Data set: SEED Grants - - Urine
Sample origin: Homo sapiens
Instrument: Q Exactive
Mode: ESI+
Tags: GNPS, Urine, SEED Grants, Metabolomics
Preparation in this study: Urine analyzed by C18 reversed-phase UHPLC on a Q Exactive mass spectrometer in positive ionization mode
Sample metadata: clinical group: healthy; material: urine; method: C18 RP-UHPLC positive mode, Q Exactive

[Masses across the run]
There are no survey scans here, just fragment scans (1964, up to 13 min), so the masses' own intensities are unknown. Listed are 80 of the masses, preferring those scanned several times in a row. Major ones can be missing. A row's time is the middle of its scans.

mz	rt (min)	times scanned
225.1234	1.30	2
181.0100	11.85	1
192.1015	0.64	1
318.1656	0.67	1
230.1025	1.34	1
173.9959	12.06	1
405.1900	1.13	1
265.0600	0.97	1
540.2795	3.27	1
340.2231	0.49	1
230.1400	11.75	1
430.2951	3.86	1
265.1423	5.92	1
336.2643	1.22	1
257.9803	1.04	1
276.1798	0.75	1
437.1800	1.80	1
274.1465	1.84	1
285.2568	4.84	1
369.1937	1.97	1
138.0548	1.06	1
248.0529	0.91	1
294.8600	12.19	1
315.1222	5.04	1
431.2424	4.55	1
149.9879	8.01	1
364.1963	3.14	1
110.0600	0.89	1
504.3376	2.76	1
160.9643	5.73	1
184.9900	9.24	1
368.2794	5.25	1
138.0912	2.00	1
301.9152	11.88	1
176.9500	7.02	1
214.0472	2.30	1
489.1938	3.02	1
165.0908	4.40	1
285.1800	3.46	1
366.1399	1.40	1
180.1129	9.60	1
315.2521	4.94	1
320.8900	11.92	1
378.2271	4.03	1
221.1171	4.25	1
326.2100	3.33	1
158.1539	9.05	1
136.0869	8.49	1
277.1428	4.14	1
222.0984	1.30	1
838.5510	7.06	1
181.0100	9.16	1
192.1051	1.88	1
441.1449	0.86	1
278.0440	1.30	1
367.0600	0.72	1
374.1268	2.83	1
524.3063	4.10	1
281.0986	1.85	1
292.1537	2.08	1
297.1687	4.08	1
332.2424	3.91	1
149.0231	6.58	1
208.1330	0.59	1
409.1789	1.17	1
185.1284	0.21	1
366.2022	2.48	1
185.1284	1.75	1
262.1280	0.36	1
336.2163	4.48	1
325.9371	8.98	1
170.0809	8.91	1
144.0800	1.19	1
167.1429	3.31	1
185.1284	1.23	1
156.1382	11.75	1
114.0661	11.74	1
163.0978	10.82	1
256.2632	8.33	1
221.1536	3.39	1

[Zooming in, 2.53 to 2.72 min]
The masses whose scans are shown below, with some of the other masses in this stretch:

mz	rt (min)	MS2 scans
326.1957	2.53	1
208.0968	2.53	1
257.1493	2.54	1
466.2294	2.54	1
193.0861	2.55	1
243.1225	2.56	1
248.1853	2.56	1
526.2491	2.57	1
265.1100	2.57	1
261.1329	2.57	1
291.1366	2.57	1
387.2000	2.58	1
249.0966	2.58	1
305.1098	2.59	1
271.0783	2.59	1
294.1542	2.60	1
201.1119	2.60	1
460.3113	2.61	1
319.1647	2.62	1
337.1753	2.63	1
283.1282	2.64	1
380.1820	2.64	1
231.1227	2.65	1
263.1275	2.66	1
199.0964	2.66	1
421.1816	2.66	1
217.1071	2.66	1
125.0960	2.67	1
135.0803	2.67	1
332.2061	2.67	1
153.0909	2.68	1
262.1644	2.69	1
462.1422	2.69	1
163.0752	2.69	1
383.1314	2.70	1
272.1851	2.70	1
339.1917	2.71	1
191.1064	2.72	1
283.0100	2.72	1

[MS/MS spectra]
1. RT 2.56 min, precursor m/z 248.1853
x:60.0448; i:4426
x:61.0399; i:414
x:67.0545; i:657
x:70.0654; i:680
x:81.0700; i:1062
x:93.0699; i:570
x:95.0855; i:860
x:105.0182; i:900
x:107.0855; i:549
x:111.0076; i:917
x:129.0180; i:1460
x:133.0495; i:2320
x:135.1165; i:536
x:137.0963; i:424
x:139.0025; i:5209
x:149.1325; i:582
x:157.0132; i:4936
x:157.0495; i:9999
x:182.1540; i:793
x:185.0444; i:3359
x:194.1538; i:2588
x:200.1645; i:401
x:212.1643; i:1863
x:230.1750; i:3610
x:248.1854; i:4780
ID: The ion is C12H26NO4+. A better scan would help confirm this. Some main peaks are unassigned, so the spectrum may be mixed.

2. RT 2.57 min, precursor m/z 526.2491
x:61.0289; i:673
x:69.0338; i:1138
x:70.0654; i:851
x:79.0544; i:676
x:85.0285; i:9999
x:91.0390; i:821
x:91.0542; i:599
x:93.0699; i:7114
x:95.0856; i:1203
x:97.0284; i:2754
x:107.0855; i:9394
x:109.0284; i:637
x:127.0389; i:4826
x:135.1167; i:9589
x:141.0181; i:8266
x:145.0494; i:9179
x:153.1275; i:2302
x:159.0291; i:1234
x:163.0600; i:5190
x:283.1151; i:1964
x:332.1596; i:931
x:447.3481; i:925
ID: C22H40NO13+; most likely C22H36O13 as [M+NH4]+. No structure assigned.
Annotated peaks: 61.0289 C2H5O2+; 69.0338 C4H5O+; 79.0544 C6H7+; 85.0285 C4H5O2+; 91.0390 C3H7O3+; 91.0542 C7H7+; 93.0699 C7H9+; 95.0856 C7H11+; 97.0284 C5H5O2+; 107.0855 C8H11+; 109.0284 C6H5O2+; 127.0389 C6H7O3+; 135.1167 C10H15+; 141.0181 C6H5O4+; 145.0494 C6H9O4+; 153.1275 C10H17O+; 159.0291 C6H7O5+; 163.0600 C6H11O5+

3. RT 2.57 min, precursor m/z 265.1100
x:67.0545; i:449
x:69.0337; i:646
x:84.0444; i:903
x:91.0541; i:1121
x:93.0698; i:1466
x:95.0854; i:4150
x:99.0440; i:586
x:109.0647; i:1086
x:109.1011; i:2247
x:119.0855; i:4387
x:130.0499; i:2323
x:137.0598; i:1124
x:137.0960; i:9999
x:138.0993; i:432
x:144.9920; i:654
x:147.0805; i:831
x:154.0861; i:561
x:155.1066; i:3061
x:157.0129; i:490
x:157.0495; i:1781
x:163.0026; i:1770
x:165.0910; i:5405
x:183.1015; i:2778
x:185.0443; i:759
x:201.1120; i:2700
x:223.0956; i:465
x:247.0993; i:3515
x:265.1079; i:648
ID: Tentative formulas, best first: C11H21O5S+, score 0.83; C14H18ClN2O+, score 0.16. If right, neutral C11H20O5S, [M+H]+. Assuming C11H21O5S+: peaks explained: 247.0993 C11H19O4S+, 201.1120 C10H17O4+, 183.1015 C10H15O3+, 165.0910 C10H13O2+, 157.0495 C7H9O4+, 155.1066 C9H15O2+, 147.0805 C10H11O+, 137.0960 C9H13O+, 137.0598 C8H9O2+, 119.0855 C9H11+, 109.1011 C8H13+, 109.0647 C7H9O+, 99.0440 C5H7O2+, 95.0854 C7H11+, 93.0698 C7H9+, 91.0541 C7H7+, 69.0337 C4H5O+, 67.0545 C5H7+. Neutral losses: H2O to 247.0993.

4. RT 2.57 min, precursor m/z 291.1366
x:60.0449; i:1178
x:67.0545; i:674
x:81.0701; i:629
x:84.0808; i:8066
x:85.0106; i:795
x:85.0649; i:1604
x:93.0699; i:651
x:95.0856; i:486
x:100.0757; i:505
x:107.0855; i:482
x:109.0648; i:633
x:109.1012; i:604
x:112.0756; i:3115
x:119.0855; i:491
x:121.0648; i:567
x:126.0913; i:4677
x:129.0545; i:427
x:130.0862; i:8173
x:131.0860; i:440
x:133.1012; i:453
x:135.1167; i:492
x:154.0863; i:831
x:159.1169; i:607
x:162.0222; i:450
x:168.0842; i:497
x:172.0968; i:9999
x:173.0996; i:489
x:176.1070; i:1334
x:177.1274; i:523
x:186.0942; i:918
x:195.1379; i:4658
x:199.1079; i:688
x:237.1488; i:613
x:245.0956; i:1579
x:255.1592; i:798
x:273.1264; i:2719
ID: Tentative formulas, best first: C12H23N2O4S+, score 0.88. If right, neutral C12H22N2O4S, [M+H]+. Assuming C12H23N2O4S+: assigned ions: 273.1264 C12H21N2O3S+, 245.0956 C10H17N2O3S+, 199.1079 C9H15N2O3+, 195.1379 C12H19O2+, 186.0942 C9H16NOS+, 176.1070 C11H14NO+, 172.0968 C8H14NO3+, 168.0842 C9H14NS+, 162.0222 C5H8NO3S+, 159.1169 C12H15+, 154.0863 C8H12NO2+, 135.1167 C10H15+, 133.1012 C10H13+, 131.0860 C10H11+, 130.0862 C6H12NO2+, 129.0545 C6H9O3+, 126.0913 C7H12NO+, 121.0648 C8H9O+, 119.0855 C9H11+, 112.0756 C6H10NO+, 109.1012 C8H13+, 109.0648 C7H9O+, 107.0855 C8H11+, 100.0757 C5H10NO+, 95.0856 C7H11+, 93.0699 C7H9+, 85.0649 C5H9O+, 85.0106 C4H5S+, 84.0808 C5H10N+, 81.0701 C6H9+, 67.0545 C5H7+, 60.0449 C2H6NO+. Neutral losses: H2O to 273.1264, C2H6O to 245.0956.

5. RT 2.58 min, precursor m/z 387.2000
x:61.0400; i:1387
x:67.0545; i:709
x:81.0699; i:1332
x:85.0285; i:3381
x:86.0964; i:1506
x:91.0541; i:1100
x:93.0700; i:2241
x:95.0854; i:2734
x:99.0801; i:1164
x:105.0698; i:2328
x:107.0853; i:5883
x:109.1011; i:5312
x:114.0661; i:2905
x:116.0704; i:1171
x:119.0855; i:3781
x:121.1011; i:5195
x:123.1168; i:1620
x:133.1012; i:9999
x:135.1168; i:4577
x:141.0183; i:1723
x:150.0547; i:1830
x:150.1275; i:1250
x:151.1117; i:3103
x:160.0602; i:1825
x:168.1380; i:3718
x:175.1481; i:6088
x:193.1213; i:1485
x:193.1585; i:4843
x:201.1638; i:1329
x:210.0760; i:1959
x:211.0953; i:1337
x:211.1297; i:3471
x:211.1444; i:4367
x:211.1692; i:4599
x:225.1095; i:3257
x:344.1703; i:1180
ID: Neutral losses: C6H8O6 to 211.1692. Small ions: 151.1117 C10H15O+, 150.1275 C10H16N+, 141.0183 C6H5O4+, 135.1168 C10H15+, 133.1012 C10H13+, 123.1168 C9H15+, 121.1011 C9H13+, 119.0855 C9H11+, 116.0704 C5H10NO2+, 114.0661 C4H8N3O+, 109.1011 C8H13+, 107.0853 C8H11+, 105.0698 C8H9+, 95.0854 C7H11+, 93.0700 C7H9+, 91.0541 C7H7+, 86.0964 C5H12N+, 85.0285 C4H5O2+, 81.0699 C6H9+, 67.0545 C5H7+. Possible markers: 86.0964 (leucine or isoleucine immonium).

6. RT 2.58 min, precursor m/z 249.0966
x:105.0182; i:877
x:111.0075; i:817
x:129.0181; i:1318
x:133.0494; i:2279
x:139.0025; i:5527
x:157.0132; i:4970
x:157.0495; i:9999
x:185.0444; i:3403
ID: C10H17O7+; most likely C10H16O7 as [M+H]+. No structure assigned. Class: Carboxylic acids and derivatives.
Annotated peaks: 105.0182 C3H5O4+; 111.0075 C5H3O3+; 129.0181 C5H5O4+; 133.0494 C5H9O4+; 157.0495 C7H9O4+; 185.0444 C8H9O5+

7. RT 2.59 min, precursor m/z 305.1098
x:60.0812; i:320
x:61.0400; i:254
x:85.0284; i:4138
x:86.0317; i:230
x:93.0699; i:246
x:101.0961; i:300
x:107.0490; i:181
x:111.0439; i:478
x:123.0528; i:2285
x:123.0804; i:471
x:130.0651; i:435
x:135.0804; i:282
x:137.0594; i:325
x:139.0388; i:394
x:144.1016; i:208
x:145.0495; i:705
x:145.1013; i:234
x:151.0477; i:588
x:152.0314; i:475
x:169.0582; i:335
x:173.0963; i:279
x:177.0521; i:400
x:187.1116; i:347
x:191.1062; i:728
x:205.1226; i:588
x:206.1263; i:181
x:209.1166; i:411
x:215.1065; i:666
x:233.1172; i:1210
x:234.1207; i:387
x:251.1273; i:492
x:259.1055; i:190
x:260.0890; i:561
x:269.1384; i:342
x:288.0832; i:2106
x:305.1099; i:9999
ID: C13H18N2NaO5+; most likely C13H18N2O5 as [M+Na]+. No structure assigned. Class: Carboxylic acids and derivatives.
Annotated peaks: 60.0812 C3H10N+; 85.0284 C4H5O2+; 93.0699 C7H9+; 101.0961 C6H13O+; 107.0490 C7H7O+; 111.0439 C6H7O2+; 123.0528 C4H8N2NaO+; 123.0804 C8H11O+; 130.0651 C9H8N+; 135.0804 C9H11O+; 137.0594 C8H9O2+; 139.0388 C7H7O3+; 144.1016 C7H14NO2+; 145.0495 C6H9O4+; 145.1013 C11H13+; 151.0477 C5H8N2NaO2+; 152.0314 C5H7NNaO3+; 169.0582 C5H10N2NaO3+; 173.0963 C12H13O+; 177.0521 C8H10NaO3+; 191.1062 C12H15O2+; 209.1166 C12H17O3+; 259.1055 C12H16N2NaO3+; 260.0890 C12H15NNaO4+; 288.0832 C13H15NNaO5+; 305.1099 C13H18N2NaO5+ precursor

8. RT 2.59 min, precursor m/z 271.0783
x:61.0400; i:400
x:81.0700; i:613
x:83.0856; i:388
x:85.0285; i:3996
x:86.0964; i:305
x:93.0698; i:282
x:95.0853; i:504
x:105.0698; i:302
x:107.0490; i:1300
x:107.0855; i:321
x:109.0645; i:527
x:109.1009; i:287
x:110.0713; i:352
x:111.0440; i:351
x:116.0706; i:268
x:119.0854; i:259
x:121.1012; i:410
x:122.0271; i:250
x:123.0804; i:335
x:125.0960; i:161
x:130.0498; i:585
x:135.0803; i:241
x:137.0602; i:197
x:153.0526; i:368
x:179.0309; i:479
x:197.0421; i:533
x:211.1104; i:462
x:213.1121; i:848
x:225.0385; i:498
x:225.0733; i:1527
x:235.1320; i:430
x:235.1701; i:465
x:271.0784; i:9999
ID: Elutes with scan 6, and together they fit one molecule, C10H16O7, as [M+H]+ there and [M+Na]+ here. That would make the ion C10H16NaO7+.
Annotated peaks: 81.0700 C6H9+; 83.0856 C6H11+; 85.0285 C4H5O2+; 93.0698 C7H9+; 95.0853 C7H11+; 105.0698 C8H9+; 107.0490 C7H7O+; 107.0855 C8H11+; 109.0645 C7H9O+; 109.1009 C8H13+; 111.0440 C6H7O2+; 119.0854 C9H11+; 123.0804 C8H11O+; 125.0960 C8H13O+; 135.0803 C9H11O+; 137.0602 C8H9O2+; 153.0526 C6H10NaO3+; 179.0309 C7H8NaO4+; 197.0421 C7H10NaO5+; 225.0733 C9H14NaO5+; 271.0784 C10H16NaO7+ precursor
Candidates for C10H16O7 [M+Na]+, with the chance of each: CCOC(=O)CC(O)(CC(=O)OCC)C(=O)O: 0.26; 5-ethoxy-3-ethoxycarbonyl-3-hydroxy-5-oxopentanoic acid, CCOC(=O)CC(O)(CC(=O)O)C(=O)OCC: 0.12; not listed: 0.62

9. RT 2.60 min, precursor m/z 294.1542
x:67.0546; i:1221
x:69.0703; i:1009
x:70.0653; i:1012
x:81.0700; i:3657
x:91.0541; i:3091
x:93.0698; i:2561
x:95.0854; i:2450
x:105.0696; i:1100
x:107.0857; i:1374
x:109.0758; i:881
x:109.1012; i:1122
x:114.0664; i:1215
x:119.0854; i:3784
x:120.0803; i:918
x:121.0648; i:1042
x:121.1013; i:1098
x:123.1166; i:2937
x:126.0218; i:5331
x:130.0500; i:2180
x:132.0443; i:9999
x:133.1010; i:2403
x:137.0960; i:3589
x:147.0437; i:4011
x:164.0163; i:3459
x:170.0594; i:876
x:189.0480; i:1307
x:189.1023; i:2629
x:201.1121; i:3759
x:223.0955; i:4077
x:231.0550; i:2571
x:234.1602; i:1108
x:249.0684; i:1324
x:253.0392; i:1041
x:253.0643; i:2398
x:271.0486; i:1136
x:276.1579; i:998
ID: Tentative composition C12H24NO7+. A better scan would help confirm this.
Annotated peaks: 67.0546 C5H7+; 69.0703 C5H9+; 70.0653 C4H8N+; 81.0700 C6H9+; 91.0541 C7H7+; 93.0698 C7H9+; 95.0854 C7H11+; 105.0696 C8H9+; 107.0857 C8H11+; 109.1012 C8H13+; 119.0854 C9H11+; 120.0803 C8H10N+; 121.0648 C8H9O+; 121.1013 C9H13+; 123.1166 C9H15+; 130.0500 C5H8NO3+; 132.0443 C8H6NO+; 133.1010 C10H13+; 137.0960 C9H13O+; 147.0437 C9H7O2+; 201.1121 C10H17O4+; 223.0955 C12H15O4+

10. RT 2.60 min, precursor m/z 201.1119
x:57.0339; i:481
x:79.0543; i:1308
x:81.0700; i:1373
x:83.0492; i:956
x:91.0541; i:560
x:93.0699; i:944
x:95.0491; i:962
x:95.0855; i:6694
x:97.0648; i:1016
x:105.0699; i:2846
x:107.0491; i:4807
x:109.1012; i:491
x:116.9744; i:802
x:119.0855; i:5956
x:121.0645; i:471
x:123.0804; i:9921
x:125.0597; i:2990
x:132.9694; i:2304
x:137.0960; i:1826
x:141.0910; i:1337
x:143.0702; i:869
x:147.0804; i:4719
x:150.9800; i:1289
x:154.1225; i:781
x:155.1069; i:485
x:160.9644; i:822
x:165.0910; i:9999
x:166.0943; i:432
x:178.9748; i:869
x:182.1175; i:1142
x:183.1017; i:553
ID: The ion is C10H17O4+.
Annotated peaks: 57.0339 C3H5O+; 79.0543 C6H7+; 81.0700 C6H9+; 83.0492 C5H7O+; 91.0541 C7H7+; 93.0699 C7H9+; 95.0491 C6H7O+; 95.0855 C7H11+; 97.0648 C6H9O+; 105.0699 C8H9+; 107.0491 C7H7O+; 109.1012 C8H13+; 119.0855 C9H11+; 121.0645 C8H9O+; 123.0804 C8H11O+; 125.0597 C7H9O2+; 137.0960 C9H13O+; 141.0910 C8H13O2+; 143.0702 C7H11O3+; 147.0804 C10H11O+; 155.1069 C9H15O2+; 165.0910 C10H13O2+; 183.1017 C10H15O3+

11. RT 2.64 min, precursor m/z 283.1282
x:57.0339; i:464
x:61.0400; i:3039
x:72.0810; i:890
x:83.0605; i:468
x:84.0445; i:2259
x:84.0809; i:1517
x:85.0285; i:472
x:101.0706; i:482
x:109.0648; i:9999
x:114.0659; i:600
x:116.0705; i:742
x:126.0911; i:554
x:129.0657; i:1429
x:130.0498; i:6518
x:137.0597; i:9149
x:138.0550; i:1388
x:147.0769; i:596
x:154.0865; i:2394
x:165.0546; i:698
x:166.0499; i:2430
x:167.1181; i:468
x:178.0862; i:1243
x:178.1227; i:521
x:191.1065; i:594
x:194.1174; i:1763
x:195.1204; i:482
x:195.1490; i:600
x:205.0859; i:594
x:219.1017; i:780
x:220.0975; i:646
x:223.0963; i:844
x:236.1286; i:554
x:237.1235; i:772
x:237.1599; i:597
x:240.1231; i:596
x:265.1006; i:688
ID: Comes out with scan 7, and the two masses fit one molecule, C13H18N2O5, as [M+Na]+ there and [M+H]+ here. The ion is then C13H19N2O5+.
Annotated peaks: 57.0339 C3H5O+; 72.0810 C4H10N+; 83.0605 C4H7N2+; 84.0445 C4H6NO+; 84.0809 C5H10N+; 85.0285 C4H5O2+; 101.0706 C4H9N2O+; 109.0648 C7H9O+; 116.0705 C5H10NO2+; 126.0911 C7H12NO+; 129.0657 C5H9N2O2+; 130.0498 C5H8NO3+; 137.0597 C8H9O2+; 138.0550 C7H8NO2+; 147.0769 C5H11N2O3+; 154.0865 C8H12NO2+; 165.0546 C9H9O3+; 166.0499 C8H8NO3+; 167.1181 C9H15N2O+; 178.0862 C10H12NO2+; 178.1227 C11H16NO+; 191.1065 C12H15O2+; 194.1174 C11H16NO2+; 195.1490 C11H19N2O+; 205.0859 C12H13O3+; 220.0975 C12H14NO3+; 223.0963 C12H15O4+; 237.1235 C12H17N2O3+; 240.1231 C12H18NO4+

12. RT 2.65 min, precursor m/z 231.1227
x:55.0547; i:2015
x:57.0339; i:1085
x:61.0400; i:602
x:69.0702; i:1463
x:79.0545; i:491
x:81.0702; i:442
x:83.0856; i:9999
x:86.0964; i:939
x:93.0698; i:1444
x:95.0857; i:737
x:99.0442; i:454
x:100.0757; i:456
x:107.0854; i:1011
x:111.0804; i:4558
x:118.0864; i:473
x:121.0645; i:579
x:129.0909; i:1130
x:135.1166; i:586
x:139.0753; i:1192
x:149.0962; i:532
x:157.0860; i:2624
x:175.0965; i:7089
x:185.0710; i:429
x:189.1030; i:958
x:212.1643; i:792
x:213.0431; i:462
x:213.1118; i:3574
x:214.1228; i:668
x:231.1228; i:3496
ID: C11H19O5+; most likely C11H18O5 as [M+H]+. No structure assigned.
Annotated peaks: 55.0547 C4H7+; 57.0339 C3H5O+; 69.0702 C5H9+; 79.0545 C6H7+; 81.0702 C6H9+; 83.0856 C6H11+; 93.0698 C7H9+; 95.0857 C7H11+; 99.0442 C5H7O2+; 107.0854 C8H11+; 111.0804 C7H11O+; 121.0645 C8H9O+; 129.0909 C7H13O2+; 135.1166 C10H15+; 139.0753 C8H11O2+; 149.0962 C10H13O+; 157.0860 C8H13O3+; 175.0965 C8H15O4+; 213.1118 C11H17O4+; 231.1228 C11H19O5+ precursor
Candidates for C11H18O5 [M+H]+, with the chance of each: 8-(oxiran-2-ylmethoxy)-8-oxooctanoic acid, O=C(O)CCCCCCC(=O)OCC1CO1: 0.28; not listed: 0.72

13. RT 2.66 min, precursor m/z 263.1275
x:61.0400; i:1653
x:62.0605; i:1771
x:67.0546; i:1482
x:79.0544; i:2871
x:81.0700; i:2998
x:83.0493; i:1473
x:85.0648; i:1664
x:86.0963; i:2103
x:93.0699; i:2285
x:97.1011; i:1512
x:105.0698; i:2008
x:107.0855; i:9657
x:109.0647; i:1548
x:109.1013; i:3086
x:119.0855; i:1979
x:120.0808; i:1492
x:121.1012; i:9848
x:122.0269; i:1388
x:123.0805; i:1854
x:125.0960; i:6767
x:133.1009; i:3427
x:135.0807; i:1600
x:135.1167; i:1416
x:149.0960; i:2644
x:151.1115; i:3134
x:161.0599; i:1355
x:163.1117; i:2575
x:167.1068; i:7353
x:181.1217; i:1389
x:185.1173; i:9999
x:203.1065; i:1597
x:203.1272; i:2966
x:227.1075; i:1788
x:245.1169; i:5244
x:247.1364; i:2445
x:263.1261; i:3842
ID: Precursor ion composition C15H19O4+; no structure assigned.
Annotated peaks: 67.0546 C5H7+; 79.0544 C6H7+; 81.0700 C6H9+; 83.0493 C5H7O+; 85.0648 C5H9O+; 93.0699 C7H9+; 97.1011 C7H13+; 105.0698 C8H9+; 107.0855 C8H11+; 109.0647 C7H9O+; 109.1013 C8H13+; 119.0855 C9H11+; 121.1012 C9H13+; 123.0805 C8H11O+; 125.0960 C8H13O+; 133.1009 C10H13+; 135.0807 C9H11O+; 135.1167 C10H15+; 149.0960 C10H13O+; 151.1115 C10H15O+; 161.0599 C10H9O2+; 163.1117 C11H15O+; 167.1068 C10H15O2+; 181.1217 C11H17O2+; 203.1065 C13H15O2+; 227.1075 C15H15O2+; 245.1169 C15H17O3+; 263.1261 C15H19O4+ precursor

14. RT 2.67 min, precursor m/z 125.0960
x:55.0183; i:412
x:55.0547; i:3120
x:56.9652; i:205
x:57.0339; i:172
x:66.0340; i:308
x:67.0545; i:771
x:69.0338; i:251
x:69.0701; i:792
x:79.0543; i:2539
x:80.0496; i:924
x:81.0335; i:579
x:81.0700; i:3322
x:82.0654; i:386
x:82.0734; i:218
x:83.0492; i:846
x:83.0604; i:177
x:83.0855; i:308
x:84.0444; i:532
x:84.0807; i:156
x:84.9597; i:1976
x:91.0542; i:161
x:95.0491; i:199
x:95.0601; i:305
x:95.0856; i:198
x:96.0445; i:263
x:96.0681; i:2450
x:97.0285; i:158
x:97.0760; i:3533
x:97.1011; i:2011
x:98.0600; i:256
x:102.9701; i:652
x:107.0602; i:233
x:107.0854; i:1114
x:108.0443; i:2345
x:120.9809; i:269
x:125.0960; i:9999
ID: The ion is C8H13O+.
Annotated peaks: 55.0183 C3H3O+; 55.0547 C4H7+; 57.0339 C3H5O+; 67.0545 C5H7+; 69.0338 C4H5O+; 69.0701 C5H9+; 79.0543 C6H7+; 81.0335 C5H5O+; 81.0700 C6H9+; 83.0492 C5H7O+; 83.0855 C6H11+; 91.0542 C7H7+; 95.0491 C6H7O+; 95.0856 C7H11+; 97.1011 C7H13+; 107.0854 C8H11+; 125.0960 C8H13O+ precursor

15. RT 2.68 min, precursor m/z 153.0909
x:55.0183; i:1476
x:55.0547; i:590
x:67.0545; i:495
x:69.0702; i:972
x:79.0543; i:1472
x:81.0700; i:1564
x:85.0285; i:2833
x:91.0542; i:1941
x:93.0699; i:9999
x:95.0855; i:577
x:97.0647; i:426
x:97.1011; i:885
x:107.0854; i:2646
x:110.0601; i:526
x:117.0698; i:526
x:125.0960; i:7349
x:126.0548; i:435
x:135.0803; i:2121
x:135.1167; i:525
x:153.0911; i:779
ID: The ion is C9H13O2+.
Annotated peaks: 55.0183 C3H3O+; 55.0547 C4H7+; 67.0545 C5H7+; 69.0702 C5H9+; 79.0543 C6H7+; 81.0700 C6H9+; 85.0285 C4H5O2+; 91.0542 C7H7+; 93.0699 C7H9+; 95.0855 C7H11+; 97.0647 C6H9O+; 97.1011 C7H13+; 107.0854 C8H11+; 117.0698 C9H9+; 125.0960 C8H13O+; 135.0803 C9H11O+; 153.0911 C9H13O2+ precursor

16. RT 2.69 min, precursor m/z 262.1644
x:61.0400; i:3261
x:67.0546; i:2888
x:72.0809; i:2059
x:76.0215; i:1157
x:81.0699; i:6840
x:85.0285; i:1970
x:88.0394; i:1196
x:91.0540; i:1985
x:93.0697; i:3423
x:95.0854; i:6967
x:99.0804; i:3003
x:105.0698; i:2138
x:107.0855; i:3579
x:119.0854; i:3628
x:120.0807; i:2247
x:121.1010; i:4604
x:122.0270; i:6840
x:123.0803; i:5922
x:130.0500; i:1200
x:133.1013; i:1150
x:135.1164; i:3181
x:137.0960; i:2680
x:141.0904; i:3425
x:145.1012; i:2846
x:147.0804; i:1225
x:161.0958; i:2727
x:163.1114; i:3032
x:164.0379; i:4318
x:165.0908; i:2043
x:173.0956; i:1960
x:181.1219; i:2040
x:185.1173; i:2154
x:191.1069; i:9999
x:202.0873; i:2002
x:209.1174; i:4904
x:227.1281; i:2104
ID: The ion is C12H24NO5+.
Annotated peaks: 67.0546 C5H7+; 81.0699 C6H9+; 85.0285 C4H5O2+; 91.0540 C7H7+; 93.0697 C7H9+; 95.0854 C7H11+; 99.0804 C6H11O+; 105.0698 C8H9+; 107.0855 C8H11+; 119.0854 C9H11+; 121.1010 C9H13+; 123.0803 C8H11O+; 133.1013 C10H13+; 135.1164 C10H15+; 137.0960 C9H13O+; 141.0904 C8H13O2+; 145.1012 C11H13+; 147.0804 C10H11O+; 161.0958 C11H13O+; 163.1114 C11H15O+; 165.0908 C10H13O2+; 173.0956 C12H13O+; 181.1219 C11H17O2+; 185.1173 C10H17O3+; 191.1069 C12H15O2+; 209.1174 C12H17O3+; 227.1281 C12H19O4+

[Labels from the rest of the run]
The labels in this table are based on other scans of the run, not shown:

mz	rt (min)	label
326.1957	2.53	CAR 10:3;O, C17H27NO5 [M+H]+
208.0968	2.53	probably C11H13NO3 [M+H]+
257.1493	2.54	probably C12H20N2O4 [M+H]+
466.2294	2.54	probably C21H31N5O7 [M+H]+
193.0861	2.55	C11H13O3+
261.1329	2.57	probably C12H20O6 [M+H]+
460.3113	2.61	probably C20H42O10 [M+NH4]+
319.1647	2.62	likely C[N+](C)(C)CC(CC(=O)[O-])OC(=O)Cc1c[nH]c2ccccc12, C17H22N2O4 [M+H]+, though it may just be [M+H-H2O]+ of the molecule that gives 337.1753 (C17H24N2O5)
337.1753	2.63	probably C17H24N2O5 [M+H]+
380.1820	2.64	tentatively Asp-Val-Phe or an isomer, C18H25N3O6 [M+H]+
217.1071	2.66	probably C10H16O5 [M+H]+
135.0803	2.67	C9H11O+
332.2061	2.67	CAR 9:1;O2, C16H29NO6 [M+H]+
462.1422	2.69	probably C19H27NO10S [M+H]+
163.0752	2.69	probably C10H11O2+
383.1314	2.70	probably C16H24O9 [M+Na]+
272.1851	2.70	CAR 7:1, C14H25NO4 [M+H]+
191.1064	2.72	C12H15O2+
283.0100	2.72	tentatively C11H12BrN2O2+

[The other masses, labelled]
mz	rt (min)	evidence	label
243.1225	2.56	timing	probably [M+H-H2O]+ of the molecule that gives 261.1329 (C12H20O6)
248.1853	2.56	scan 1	probably C12H26NO4+ (the spectrum may be mixed)
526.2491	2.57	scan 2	probably C22H36O13 [M+NH4]+
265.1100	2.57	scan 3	unknown
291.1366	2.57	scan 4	unknown
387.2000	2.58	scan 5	unknown
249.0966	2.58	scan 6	probably C10H16O7 [M+H]+
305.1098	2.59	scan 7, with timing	probably [M+Na]+ of the molecule that gives 283.1282 (C13H18N2O5)
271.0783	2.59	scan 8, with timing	probably [M+Na]+ of the molecule that gives 249.0966 (C10H16O7)
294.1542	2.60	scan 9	tentatively C12H24NO7+
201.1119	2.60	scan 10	C10H17O4+
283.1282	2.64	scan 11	probably C13H18N2O5 [M+H]+
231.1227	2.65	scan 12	probably C11H18O5 [M+H]+
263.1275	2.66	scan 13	C15H19O4+
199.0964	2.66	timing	probably [M+H-H2O]+ of the molecule that gives 217.1071 (C10H16O5)
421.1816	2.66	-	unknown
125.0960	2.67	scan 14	C8H13O+
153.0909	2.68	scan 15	C9H13O2+
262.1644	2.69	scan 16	C12H24NO5+
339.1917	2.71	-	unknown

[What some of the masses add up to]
- At 2.57 min, 2 masses probably come from one molecule, C12H20O6: 261.1329 [M+H]+ and 243.1225 [M+H-H2O]+.
- At 2.58 min, 2 masses probably come from one molecule, C10H16O7: 249.0966 [M+H]+ and 271.0783 [M+Na]+.
- At 2.64 min, 2 masses probably come from one molecule, C13H18N2O5: 283.1282 [M+H]+ and 305.1098 [M+Na]+.
- At 2.66 min, 2 masses probably come from one molecule, C10H16O5: 217.1071 [M+H]+ and 199.0964 [M+H-H2O]+.